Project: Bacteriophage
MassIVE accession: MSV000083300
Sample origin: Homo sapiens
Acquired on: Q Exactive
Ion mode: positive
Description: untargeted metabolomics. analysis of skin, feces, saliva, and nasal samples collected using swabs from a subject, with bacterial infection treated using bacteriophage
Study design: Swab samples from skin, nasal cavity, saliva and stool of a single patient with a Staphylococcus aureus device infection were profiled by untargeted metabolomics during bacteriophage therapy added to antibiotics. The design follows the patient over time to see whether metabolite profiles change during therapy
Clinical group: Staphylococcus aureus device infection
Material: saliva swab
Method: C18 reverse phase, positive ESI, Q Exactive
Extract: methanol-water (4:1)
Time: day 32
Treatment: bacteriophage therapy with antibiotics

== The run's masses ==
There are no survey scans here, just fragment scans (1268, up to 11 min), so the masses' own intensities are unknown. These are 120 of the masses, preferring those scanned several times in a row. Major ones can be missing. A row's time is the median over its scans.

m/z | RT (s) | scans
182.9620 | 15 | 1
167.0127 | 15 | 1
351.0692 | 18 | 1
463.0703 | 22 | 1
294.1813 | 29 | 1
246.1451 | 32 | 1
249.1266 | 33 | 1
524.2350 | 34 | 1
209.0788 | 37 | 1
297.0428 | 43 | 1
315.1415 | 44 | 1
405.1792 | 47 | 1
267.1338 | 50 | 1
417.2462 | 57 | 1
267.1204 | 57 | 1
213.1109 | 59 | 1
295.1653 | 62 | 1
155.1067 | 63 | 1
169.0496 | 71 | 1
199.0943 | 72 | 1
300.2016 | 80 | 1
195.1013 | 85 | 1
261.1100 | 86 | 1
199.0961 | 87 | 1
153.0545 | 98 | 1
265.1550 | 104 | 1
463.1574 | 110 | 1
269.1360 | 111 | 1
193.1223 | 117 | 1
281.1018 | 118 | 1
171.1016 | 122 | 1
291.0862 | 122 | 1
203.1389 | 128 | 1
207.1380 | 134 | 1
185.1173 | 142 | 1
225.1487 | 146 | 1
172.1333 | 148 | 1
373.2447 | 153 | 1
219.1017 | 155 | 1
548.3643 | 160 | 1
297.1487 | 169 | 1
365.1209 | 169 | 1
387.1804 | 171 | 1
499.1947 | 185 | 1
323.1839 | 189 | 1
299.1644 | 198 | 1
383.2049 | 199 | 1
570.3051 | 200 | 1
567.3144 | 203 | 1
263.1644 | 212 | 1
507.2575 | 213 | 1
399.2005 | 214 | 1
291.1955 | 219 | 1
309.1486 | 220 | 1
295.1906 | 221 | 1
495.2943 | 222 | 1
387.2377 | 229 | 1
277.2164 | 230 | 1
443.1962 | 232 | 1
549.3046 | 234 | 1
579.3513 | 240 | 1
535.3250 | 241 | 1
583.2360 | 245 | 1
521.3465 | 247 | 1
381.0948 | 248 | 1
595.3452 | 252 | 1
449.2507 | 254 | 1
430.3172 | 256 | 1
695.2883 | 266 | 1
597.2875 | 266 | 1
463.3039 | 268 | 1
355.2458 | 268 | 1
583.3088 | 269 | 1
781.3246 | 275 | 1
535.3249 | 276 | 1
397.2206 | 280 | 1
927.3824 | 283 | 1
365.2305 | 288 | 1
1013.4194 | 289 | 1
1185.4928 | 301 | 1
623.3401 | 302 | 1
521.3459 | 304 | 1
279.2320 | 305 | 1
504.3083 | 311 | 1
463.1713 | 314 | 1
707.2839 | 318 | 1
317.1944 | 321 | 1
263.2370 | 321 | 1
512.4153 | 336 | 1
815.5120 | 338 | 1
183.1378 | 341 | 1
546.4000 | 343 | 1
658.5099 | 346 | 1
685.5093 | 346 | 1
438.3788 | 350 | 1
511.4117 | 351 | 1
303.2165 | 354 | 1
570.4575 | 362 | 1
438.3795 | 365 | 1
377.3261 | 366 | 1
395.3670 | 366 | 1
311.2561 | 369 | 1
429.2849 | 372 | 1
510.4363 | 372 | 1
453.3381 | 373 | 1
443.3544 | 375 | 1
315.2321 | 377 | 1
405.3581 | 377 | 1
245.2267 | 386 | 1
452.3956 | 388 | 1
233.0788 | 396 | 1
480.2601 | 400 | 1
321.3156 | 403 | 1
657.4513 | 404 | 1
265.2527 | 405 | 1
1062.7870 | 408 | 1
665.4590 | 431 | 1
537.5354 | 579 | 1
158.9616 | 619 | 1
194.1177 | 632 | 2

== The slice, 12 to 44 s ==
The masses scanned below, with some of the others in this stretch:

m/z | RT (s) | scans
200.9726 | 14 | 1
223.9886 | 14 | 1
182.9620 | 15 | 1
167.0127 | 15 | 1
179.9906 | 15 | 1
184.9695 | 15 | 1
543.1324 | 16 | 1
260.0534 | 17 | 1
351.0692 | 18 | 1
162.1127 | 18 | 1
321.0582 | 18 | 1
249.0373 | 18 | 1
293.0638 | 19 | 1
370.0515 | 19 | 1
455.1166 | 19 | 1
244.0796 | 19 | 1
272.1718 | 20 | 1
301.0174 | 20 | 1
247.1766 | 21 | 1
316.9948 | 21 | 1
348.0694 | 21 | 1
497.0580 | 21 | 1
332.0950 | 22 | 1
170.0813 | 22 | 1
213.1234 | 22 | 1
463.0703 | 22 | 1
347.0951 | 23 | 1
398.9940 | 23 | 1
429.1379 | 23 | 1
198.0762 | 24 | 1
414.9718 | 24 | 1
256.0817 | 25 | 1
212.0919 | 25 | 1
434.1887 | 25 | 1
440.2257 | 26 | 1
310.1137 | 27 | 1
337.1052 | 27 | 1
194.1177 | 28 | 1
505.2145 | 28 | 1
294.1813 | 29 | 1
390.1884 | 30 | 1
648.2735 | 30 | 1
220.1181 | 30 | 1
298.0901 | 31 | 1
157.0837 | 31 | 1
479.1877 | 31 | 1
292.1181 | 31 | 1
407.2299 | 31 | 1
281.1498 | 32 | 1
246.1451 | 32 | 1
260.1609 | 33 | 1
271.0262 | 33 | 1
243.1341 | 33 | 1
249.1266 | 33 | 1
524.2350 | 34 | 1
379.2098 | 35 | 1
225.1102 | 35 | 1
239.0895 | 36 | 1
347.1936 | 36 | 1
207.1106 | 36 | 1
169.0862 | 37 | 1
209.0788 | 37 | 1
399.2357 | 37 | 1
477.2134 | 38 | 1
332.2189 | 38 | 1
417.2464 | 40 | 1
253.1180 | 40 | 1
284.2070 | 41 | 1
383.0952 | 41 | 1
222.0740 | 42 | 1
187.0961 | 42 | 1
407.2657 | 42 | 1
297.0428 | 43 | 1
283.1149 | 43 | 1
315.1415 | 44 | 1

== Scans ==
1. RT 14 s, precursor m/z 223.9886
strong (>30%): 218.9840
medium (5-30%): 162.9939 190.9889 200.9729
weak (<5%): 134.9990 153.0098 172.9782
Likely metal adduct ion. Estimated probability 0.58.

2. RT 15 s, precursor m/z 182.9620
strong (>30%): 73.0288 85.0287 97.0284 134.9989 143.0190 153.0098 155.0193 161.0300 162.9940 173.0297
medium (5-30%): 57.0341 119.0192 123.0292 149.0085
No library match. No formula scored well.

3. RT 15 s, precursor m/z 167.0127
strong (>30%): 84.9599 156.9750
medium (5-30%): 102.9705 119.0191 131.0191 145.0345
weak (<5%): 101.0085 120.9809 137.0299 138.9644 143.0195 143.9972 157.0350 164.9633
Likely inorganic or metal-containing ion. This scan alone may not settle the call. Estimated probability 0.78.

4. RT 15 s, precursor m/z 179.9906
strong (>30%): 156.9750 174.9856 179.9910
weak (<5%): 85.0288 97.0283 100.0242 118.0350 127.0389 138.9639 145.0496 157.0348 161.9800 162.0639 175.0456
Likely inorganic or metal-containing ion. Estimated probability 0.80.

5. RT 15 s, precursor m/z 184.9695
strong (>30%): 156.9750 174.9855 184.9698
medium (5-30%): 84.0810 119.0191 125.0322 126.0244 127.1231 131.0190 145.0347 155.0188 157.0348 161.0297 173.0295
Likely inorganic or metal-containing ion. Estimated probability 0.80.

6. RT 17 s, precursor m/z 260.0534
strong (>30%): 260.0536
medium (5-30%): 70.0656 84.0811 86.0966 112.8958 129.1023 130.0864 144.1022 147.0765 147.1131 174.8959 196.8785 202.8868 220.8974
Ion formula probably C11H11NNaO5+. Another ion of the same compound would help confirm this. Much of the strong signal is not assigned to this ion.

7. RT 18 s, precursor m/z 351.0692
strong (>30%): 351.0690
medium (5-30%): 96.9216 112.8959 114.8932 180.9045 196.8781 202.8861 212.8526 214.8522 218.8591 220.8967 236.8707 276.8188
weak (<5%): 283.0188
Likely inorganic or metal-containing ion. Estimated probability 0.80.

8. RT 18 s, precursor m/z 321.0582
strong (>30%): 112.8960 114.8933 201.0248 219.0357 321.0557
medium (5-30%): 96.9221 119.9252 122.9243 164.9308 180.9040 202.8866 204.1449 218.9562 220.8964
Likely inorganic or metal-containing ion. Estimated probability 0.65.

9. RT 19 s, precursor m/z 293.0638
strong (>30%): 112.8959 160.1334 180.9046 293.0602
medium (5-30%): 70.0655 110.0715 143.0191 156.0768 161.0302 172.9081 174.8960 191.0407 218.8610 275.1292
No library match. No formula scored well. Low-mass fragments fit 156.0768 C6H10N3O2+, 110.0715 C5H8N3+, 70.0655 C4H8N+. Often a marker: 110.0715 (histidine immonium), 70.0655 (proline immonium); isomers are possible.

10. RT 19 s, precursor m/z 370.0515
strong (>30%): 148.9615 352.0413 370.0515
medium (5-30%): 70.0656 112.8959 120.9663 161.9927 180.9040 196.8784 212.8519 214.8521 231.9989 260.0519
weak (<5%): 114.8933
Composition C11H18KNNaO9+; not identified further. Another ion of the same compound would help confirm this.

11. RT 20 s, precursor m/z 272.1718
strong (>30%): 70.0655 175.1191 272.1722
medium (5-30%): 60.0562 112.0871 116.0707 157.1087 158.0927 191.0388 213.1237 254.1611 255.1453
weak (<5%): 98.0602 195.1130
Formula C11H21N5O3, ion [M+H]+. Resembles Prolylarginine (N=C(N)NCCCC(NC(=O)C1CCCN1)C(=O)O) but not peak for peak; possibly an isomer. (Organic acids and derivatives > Carboxylic acids and derivatives).
Peak assignments: 70.0655 = C4H8N+; 98.0602 = C5H8NO+; 112.0871 = C5H10N3+; 116.0707 = C5H10NO2+; 157.1087 = C6H13N4O+; 158.0927 = C6H12N3O2+; 175.1191 = C6H15N4O2+; 195.1130 = C10H15N2O2+; 213.1237 = C10H17N2O3+; 254.1611 = C11H20N5O2+; 255.1453 = C11H19N4O3+; 272.1722 = precursor

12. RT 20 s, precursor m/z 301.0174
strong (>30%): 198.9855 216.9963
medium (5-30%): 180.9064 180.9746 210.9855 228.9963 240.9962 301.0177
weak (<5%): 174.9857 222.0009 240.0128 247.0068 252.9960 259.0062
Likely inorganic or metal-containing ion. This scan alone may not settle the call. Estimated probability 0.54.

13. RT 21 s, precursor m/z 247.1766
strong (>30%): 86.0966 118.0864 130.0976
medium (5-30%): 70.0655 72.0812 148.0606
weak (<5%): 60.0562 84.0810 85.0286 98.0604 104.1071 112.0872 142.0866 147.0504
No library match. Tentative formulas, best first: C10H23N4O3+ 0.44. Low-mass fragments fit 130.0976 C5H12N3O+, 118.0864 C5H12NO2+, 86.0966 C5H12N+, 72.0812 C4H10N+, 70.0655 C4H8N+. Often a marker: 86.0966 (leucine or isoleucine immonium); isomers are possible.

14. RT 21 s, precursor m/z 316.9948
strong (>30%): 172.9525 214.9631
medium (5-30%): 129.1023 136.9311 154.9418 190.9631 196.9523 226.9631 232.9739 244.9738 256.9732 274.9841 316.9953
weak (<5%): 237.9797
Likely inorganic or metal-containing ion. Estimated probability 0.80.

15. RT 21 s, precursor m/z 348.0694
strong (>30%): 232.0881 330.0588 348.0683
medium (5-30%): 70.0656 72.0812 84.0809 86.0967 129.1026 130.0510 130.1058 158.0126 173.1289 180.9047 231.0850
Likely inorganic or metal-containing ion. This scan alone may not settle the call. Estimated probability 0.68.

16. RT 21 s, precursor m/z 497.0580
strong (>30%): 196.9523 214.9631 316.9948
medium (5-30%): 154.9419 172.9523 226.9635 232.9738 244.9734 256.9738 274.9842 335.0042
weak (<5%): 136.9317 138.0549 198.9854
Likely inorganic or metal-containing ion. Estimated probability 0.80.

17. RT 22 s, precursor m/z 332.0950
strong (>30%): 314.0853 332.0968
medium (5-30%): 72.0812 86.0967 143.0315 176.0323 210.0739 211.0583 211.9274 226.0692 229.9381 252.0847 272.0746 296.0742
[M+Na]+ of C11H19NO9. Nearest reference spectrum N-acetylneuraminate, CC(=O)NC1C(O)CC(O)(C(=O)O)OC1C(O)C(O)CO; the fit is partial, so an isomer is as likely. Belongs to Organic oxygen compounds / Organooxygen compounds.
Peak assignments: 143.0315 = C4H8NaO4+; 210.0739 = C8H13NNaO4+; 211.0583 = C8H12NaO5+; 226.0692 = C8H13NNaO5+; 252.0847 = C10H15NNaO5+; 272.0746 = C9H15NNaO7+; 314.0853 = C11H17NNaO8+; 332.0968 = precursor

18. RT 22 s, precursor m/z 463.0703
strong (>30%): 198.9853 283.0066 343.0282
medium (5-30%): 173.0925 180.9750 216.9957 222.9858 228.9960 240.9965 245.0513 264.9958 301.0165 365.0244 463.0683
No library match. Tentative formulas, best first: C19H21ClN2NaO6S+ 0.09. Losses from the precursor: C6H10O5 to 301.0165, C6H12O6 to 283.0066. Low-mass fragments fit 173.0925 C7H13N2O3+.

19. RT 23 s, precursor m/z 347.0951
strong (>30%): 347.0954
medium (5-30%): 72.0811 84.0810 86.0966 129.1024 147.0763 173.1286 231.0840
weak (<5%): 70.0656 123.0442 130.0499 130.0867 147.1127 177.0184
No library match. Tentative formulas, best first: C10H15N6O8+ 0.11. Low-mass fragments fit 147.0763 C5H11N2O3+, 130.0867 C6H12NO2+, 130.0499 C5H8NO3+, 129.1024 C6H13N2O+, 123.0442 C7H7O2+, 86.0966 C5H12N+, 84.0810 C5H10N+, 72.0811 C4H10N+, 70.0656 C4H8N+. Often a marker: 86.0966 (leucine or isoleucine immonium), 84.0810 (lysine or pipecolate immonium); isomers are possible.

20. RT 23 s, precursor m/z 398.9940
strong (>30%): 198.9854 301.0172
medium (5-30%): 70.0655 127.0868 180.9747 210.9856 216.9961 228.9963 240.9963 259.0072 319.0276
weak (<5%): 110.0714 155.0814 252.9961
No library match. Tentative formulas, best first: C9H13NaO14P+ 0.37. Losses from the precursor: H3PO4 to 301.0172. Low-mass fragments fit 127.0868 C6H11N2O+, 70.0655 C4H8N+.

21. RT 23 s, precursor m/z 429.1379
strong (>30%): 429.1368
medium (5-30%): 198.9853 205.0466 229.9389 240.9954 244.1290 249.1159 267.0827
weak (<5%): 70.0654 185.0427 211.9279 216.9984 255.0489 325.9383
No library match. No formula scored well. Low-mass fragments fit 70.0654 C4H8N+. Often a marker: 70.0654 (proline immonium); isomers are possible.

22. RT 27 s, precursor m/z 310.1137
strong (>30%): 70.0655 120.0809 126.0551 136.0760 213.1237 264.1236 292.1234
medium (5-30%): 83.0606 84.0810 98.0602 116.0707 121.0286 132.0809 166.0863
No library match. No formula scored well. Low-mass fragments fit 126.0551 C6H8NO2+, 116.0707 C5H10NO2+, 98.0602 C5H8NO+, 84.0810 C5H10N+, 83.0606 C4H7N2+, 70.0655 C4H8N+. Often a marker: 84.0810 (lysine or pipecolate immonium), 70.0655 (proline immonium); isomers are possible.

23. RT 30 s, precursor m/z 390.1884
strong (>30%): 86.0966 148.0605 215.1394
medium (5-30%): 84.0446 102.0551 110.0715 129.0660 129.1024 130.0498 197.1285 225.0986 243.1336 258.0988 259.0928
[M+H]+ of C16H27N3O8; a weak lead is Leu-Glu-Glu, CC(C)CC(N)C(=O)NC(CCC(=O)O)C(=O)NC(CCC(=O)O)C(=O)O or something close to it. Estimated probability 0.52. Likely class: Polypeptides.
Peak assignments: 84.0446 = C4H6NO+; 86.0966 = C5H12N+; 102.0551 = C4H8NO2+; 110.0715 = C5H8N3+; 129.0660 = C5H9N2O2+; 129.1024 = C6H13N2O+; 130.0498 = C5H8NO3+; 148.0605 = C5H10NO4+; 197.1285 = C10H17N2O2+; 215.1394 = C10H19N2O3+; 243.1336 = C11H19N2O4+; 259.0928 = C10H15N2O6+
Structure candidates for C16H27N3O8 [M+H]+, most likely first: Leu-Glu-Glu, CC(C)CC(N)C(=O)NC(CCC(=O)O)C(=O)NC(CCC(=O)O)C(=O)O: 0.40; Ile-Glu-Glu, CCC(C)C(N)C(=O)NC(CCC(=O)O)C(=O)NC(CCC(=O)O)C(=O)O: 0.06; something else: 0.54

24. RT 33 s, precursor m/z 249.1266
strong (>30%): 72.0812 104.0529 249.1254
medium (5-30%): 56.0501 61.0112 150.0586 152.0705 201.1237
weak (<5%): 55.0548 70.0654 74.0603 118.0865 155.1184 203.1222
[M+H]+ of C10H20N2O3S; probably CSCCC(NC(=O)C(N)C(C)C)C(=O)O or a near isomer. Estimated probability 0.74. Likely class: Carboxylic acids and derivatives.
Peak assignments: 55.0548 = C4H7+; 56.0501 = C3H6N+; 61.0112 = C2H5S+; 72.0812 = C4H10N+; 74.0603 = C3H8NO+; 104.0529 = C4H10NS+; 150.0586 = C5H12NO2S+; 152.0705 = C8H10NO2+; 155.1184 = C8H15N2O+; 201.1237 = C9H17N2O3+; 203.1222 = C9H19N2OS+; 249.1254 = precursor

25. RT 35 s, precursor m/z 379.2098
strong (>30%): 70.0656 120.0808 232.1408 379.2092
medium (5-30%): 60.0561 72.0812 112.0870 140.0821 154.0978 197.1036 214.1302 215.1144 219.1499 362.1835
[M+H]+ of C17H26N6O4; a weak lead is Gly-Arg-Phe, NCC(=O)NC(CCCN=C(N)N)C(=O)NC(Cc1ccccc1)C(=O)O or something close to it. Estimated probability 0.52.
Peak assignments: 70.0656 = C4H8N+; 72.0812 = C4H10N+; 112.0870 = C5H10N3+; 120.0808 = C8H10N+; 140.0821 = C6H10N3O+; 154.0978 = C7H12N3O+; 197.1036 = C8H13N4O2+; 214.1302 = C8H16N5O2+; 215.1144 = C8H15N4O3+; 219.1499 = C13H19N2O+; 232.1408 = C8H18N5O3+; 362.1835 = C17H24N5O4+; 379.2092 = precursor
Structure candidates for C17H26N6O4 [M+H]+, most likely first: Gly-Arg-Phe, NCC(=O)NC(CCCN=C(N)N)C(=O)NC(Cc1ccccc1)C(=O)O: 0.39; something else: 0.61

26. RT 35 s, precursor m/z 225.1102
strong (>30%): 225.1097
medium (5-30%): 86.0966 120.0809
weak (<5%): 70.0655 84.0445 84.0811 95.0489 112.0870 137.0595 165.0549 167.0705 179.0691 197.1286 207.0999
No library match. Tentative formulas, best first: C8H13N6O2+ 0.45. Losses from the precursor: H2O to 207.0999, C2H6O to 179.0691. Low-mass fragments fit 167.0705 C9H11O3+, 120.0809 C8H10N+, 112.0870 C5H10N3+, 95.0489 C6H7O+, 86.0966 C5H12N+, 84.0811 C5H10N+, 70.0655 C4H8N+. Often a marker: 120.0809 (phenylalanine immonium), 86.0966 (leucine or isoleucine immonium), 84.0811 (lysine or pipecolate immonium); isomers are possible.

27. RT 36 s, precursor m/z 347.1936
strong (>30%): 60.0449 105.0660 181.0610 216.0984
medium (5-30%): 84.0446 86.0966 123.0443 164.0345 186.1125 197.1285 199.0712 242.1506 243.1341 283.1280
[M+H]+ of C14H26N4O6; a weak lead is Ser-Gln-Ile, CCC(C)C(NC(=O)C(CCC(N)=O)NC(=O)C(N)CO)C(=O)O or something close to it. Estimated probability 0.52. Likely class: Carboxylic acids and derivatives.
Peak assignments: 60.0449 = C2H6NO+; 84.0446 = C4H6NO+; 86.0966 = C5H12N+; 105.0660 = C3H9N2O2+; 123.0443 = C7H7O2+; 164.0345 = C8H6NO3+; 181.0610 = C8H9N2O3+; 186.1125 = C9H16NO3+; 197.1285 = C10H17N2O2+; 199.0712 = C8H11N2O4+; 216.0984 = C8H14N3O4+; 242.1506 = C11H20N3O3+; 243.1341 = C11H19N2O4+
Structure candidates for C14H26N4O6 [M+H]+, most likely first: Ser-Gln-Ile, CCC(C)C(NC(=O)C(CCC(N)=O)NC(=O)C(N)CO)C(=O)O: 0.13; Ser-Gln-Leu, CC(C)CC(NC(=O)C(CCC(N)=O)NC(=O)C(N)CO)C(=O)O: 0.10; something else: 0.77

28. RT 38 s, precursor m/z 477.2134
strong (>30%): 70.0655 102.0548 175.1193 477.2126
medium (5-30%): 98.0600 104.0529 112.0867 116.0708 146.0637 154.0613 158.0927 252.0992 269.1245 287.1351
Ion C18H33N6O7S+, likely [M+H]+ of C18H32N6O7S; structure open. Estimated probability 0.90.
Peak assignments: 70.0655 = C4H8N+; 98.0600 = C5H8NO+; 102.0548 = C4H8NO2+; 104.0529 = C4H10NS+; 112.0867 = C5H10N3+; 116.0708 = C5H10NO2+; 146.0637 = C6H12NOS+; 154.0613 = C6H8N3O2+; 158.0927 = C6H12N3O2+; 175.1193 = C6H15N4O2+; 269.1245 = C11H17N4O4+; 287.1351 = C11H19N4O5+; 477.2126 = precursor
Structure candidates for C18H32N6O7S [M+H]+, most likely first: CSCCC(NC(C)=O)C(=O)NC(CCC(=O)O)C(=O)NC(CCCNC(=N)N)C(=O)O (in silico): 0.11; something else: 0.89

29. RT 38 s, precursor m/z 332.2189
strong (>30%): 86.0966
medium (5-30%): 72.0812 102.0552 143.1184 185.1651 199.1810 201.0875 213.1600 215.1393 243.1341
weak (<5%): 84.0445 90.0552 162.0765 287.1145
Ion C15H30N3O5+, likely [M+H]+ of C15H29N3O5; structure open. Estimated probability 0.97. Likely class: Polypeptides.
Peak assignments: 72.0812 = C4H10N+; 86.0966 = C5H12N+; 90.0552 = C3H8NO2+; 102.0552 = C4H8NO2+; 143.1184 = C7H15N2O+; 162.0765 = C6H12NO4+; 185.1651 = C10H21N2O+; 199.1810 = C11H23N2O+; 201.0875 = C8H13N2O4+; 213.1600 = C11H21N2O2+; 215.1393 = C10H19N2O3+; 243.1341 = C11H19N2O4+
Structure candidates for C15H29N3O5 [M+H]+, most likely first: Ile-Ile-Ser, CCC(C)C(N)C(=O)NC(C(=O)NC(CO)C(=O)O)C(C)CC: 0.09; Ile-Leu-Ser, CCC(C)C(N)C(=O)NC(CC(C)C)C(=O)NC(CO)C(=O)O: 0.08; Leu-Ile-Ser, CCC(C)C(NC(=O)C(N)CC(C)C)C(=O)NC(CO)C(=O)O: 0.07; Leu-Leu-Ser, CC(C)CC(N)C(=O)NC(CC(C)C)C(=O)NC(CO)C(=O)O: 0.05; something else: 0.71

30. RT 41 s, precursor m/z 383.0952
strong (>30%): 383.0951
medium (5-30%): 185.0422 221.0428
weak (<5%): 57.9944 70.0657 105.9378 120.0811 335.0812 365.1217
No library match. No formula scored well. Losses from the precursor: C6H10O5 to 221.0428. Low-mass fragments fit 120.0811 C8H10N+, 70.0657 C4H8N+.

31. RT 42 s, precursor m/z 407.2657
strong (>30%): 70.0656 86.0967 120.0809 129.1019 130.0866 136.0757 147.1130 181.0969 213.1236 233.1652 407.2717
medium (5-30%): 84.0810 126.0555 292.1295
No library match. Tentative formulas, best first: C21H35N4O4+ 0.61. The first would be C21H34N4O4 as [M+H]+. Under C21H35N4O4+: fragments: 292.1295 C14H18N3O4+, 233.1652 C14H21N2O+, 213.1236 C10H17N2O3+, 181.0969 C9H13N2O2+, 147.1130 C6H15N2O2+, 136.0757 C8H10NO+, 130.0866 C6H12NO2+, 129.1019 C6H13N2O+, 126.0555 C6H8NO2+, 120.0809 C8H10N+, 86.0967 C5H12N+, 84.0810 C5H10N+, 70.0656 C4H8N+.

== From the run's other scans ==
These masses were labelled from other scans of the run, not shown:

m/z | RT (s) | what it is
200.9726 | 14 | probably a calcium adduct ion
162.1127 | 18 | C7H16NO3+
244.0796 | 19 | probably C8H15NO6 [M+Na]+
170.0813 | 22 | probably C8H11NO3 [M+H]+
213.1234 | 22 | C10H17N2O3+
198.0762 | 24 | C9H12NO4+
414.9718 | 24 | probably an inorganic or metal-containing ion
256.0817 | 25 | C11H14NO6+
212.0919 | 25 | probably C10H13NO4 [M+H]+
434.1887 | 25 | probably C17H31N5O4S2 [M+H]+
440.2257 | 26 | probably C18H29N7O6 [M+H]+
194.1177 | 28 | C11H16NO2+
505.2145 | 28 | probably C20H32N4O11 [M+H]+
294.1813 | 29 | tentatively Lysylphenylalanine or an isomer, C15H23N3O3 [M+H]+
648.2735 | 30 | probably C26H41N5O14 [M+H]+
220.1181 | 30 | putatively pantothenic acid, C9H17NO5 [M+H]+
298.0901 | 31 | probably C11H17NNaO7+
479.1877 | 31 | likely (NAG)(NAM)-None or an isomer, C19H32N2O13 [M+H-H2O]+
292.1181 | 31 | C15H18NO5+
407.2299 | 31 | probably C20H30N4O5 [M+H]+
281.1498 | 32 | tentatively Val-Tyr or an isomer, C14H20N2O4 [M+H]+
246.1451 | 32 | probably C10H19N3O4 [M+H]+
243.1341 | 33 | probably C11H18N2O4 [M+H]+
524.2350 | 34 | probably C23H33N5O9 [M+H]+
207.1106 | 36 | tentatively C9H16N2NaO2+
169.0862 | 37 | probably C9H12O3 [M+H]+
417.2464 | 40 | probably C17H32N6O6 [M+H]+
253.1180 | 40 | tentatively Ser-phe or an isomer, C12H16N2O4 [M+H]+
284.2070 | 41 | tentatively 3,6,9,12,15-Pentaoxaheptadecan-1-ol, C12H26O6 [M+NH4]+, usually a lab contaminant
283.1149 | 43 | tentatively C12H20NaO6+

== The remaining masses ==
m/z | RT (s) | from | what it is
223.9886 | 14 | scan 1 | probably a metal adduct ion
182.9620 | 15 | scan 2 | unassigned
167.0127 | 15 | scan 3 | probably an inorganic or metal-containing ion
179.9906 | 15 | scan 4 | probably an inorganic or metal-containing ion
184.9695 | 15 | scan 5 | probably an inorganic or metal-containing ion
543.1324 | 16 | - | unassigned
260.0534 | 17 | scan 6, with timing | tentatively C11H11NNaO5+ (the spectrum may be mixed), though it may just be [M+K]+ of the molecule that gives 244.0796 (C8H15NO6)
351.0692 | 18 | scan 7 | probably an inorganic or metal-containing ion
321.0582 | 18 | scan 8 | probably an inorganic or metal-containing ion
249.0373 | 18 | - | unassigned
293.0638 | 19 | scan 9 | unassigned
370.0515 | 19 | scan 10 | probably C11H18KNNaO9+
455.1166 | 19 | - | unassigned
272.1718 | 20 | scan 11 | tentatively Prolylarginine or an isomer, C11H21N5O3 [M+H]+
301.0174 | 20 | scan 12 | probably an inorganic or metal-containing ion
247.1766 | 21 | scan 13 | unassigned
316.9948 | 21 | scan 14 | probably an inorganic or metal-containing ion
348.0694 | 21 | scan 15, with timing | probably [M+K]+ of the molecule that gives 332.0950 (tentatively N-acetylneuraminate or an isomer)
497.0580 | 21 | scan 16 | probably an inorganic or metal-containing ion
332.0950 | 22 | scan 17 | tentatively N-acetylneuraminate or an isomer, C11H19NO9 [M+Na]+
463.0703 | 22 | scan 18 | unassigned
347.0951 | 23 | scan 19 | unassigned
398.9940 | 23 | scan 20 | unassigned
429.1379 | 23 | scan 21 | unassigned
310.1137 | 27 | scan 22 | unassigned
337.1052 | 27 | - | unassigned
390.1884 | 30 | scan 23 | tentatively Leu-Glu-Glu or an isomer, C16H27N3O8 [M+H]+
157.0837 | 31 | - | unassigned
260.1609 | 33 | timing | probably [M+NH4]+ of the molecule that gives 243.1341 (C11H18N2O4)
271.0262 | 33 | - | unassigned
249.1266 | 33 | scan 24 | likely CSCCC(NC(=O)C(N)C(C)C)C(=O)O or an isomer, C10H20N2O3S [M+H]+
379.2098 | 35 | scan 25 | tentatively Gly-Arg-Phe or an isomer, C17H26N6O4 [M+H]+
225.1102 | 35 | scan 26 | unassigned
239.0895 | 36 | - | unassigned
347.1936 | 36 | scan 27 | tentatively Ser-Gln-Ile or an isomer, C14H26N4O6 [M+H]+
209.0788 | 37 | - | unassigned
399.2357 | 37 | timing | probably [M+H-H2O]+ of the molecule that gives 417.2464 (C17H32N6O6)
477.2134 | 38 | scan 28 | probably C18H32N6O7S [M+H]+
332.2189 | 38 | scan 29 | probably C15H29N3O5 [M+H]+
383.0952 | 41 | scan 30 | unassigned
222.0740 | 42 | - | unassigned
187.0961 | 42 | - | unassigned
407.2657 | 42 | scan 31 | unassigned
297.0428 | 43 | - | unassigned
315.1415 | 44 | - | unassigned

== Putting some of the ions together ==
- At 22 s, 2 masses probably come from one molecule, tentatively N-acetylneuraminate or an isomer (C11H19NO9): 332.0950 [M+Na]+ and 348.0694 [M+K]+.
- At 33 s, 2 masses probably come from one molecule, C11H18N2O4: 243.1341 [M+H]+ and 260.1609 [M+NH4]+.
- At 40 s, 2 masses probably come from one molecule, C17H32N6O6: 417.2464 [M+H]+ and 399.2357 [M+H-H2O]+.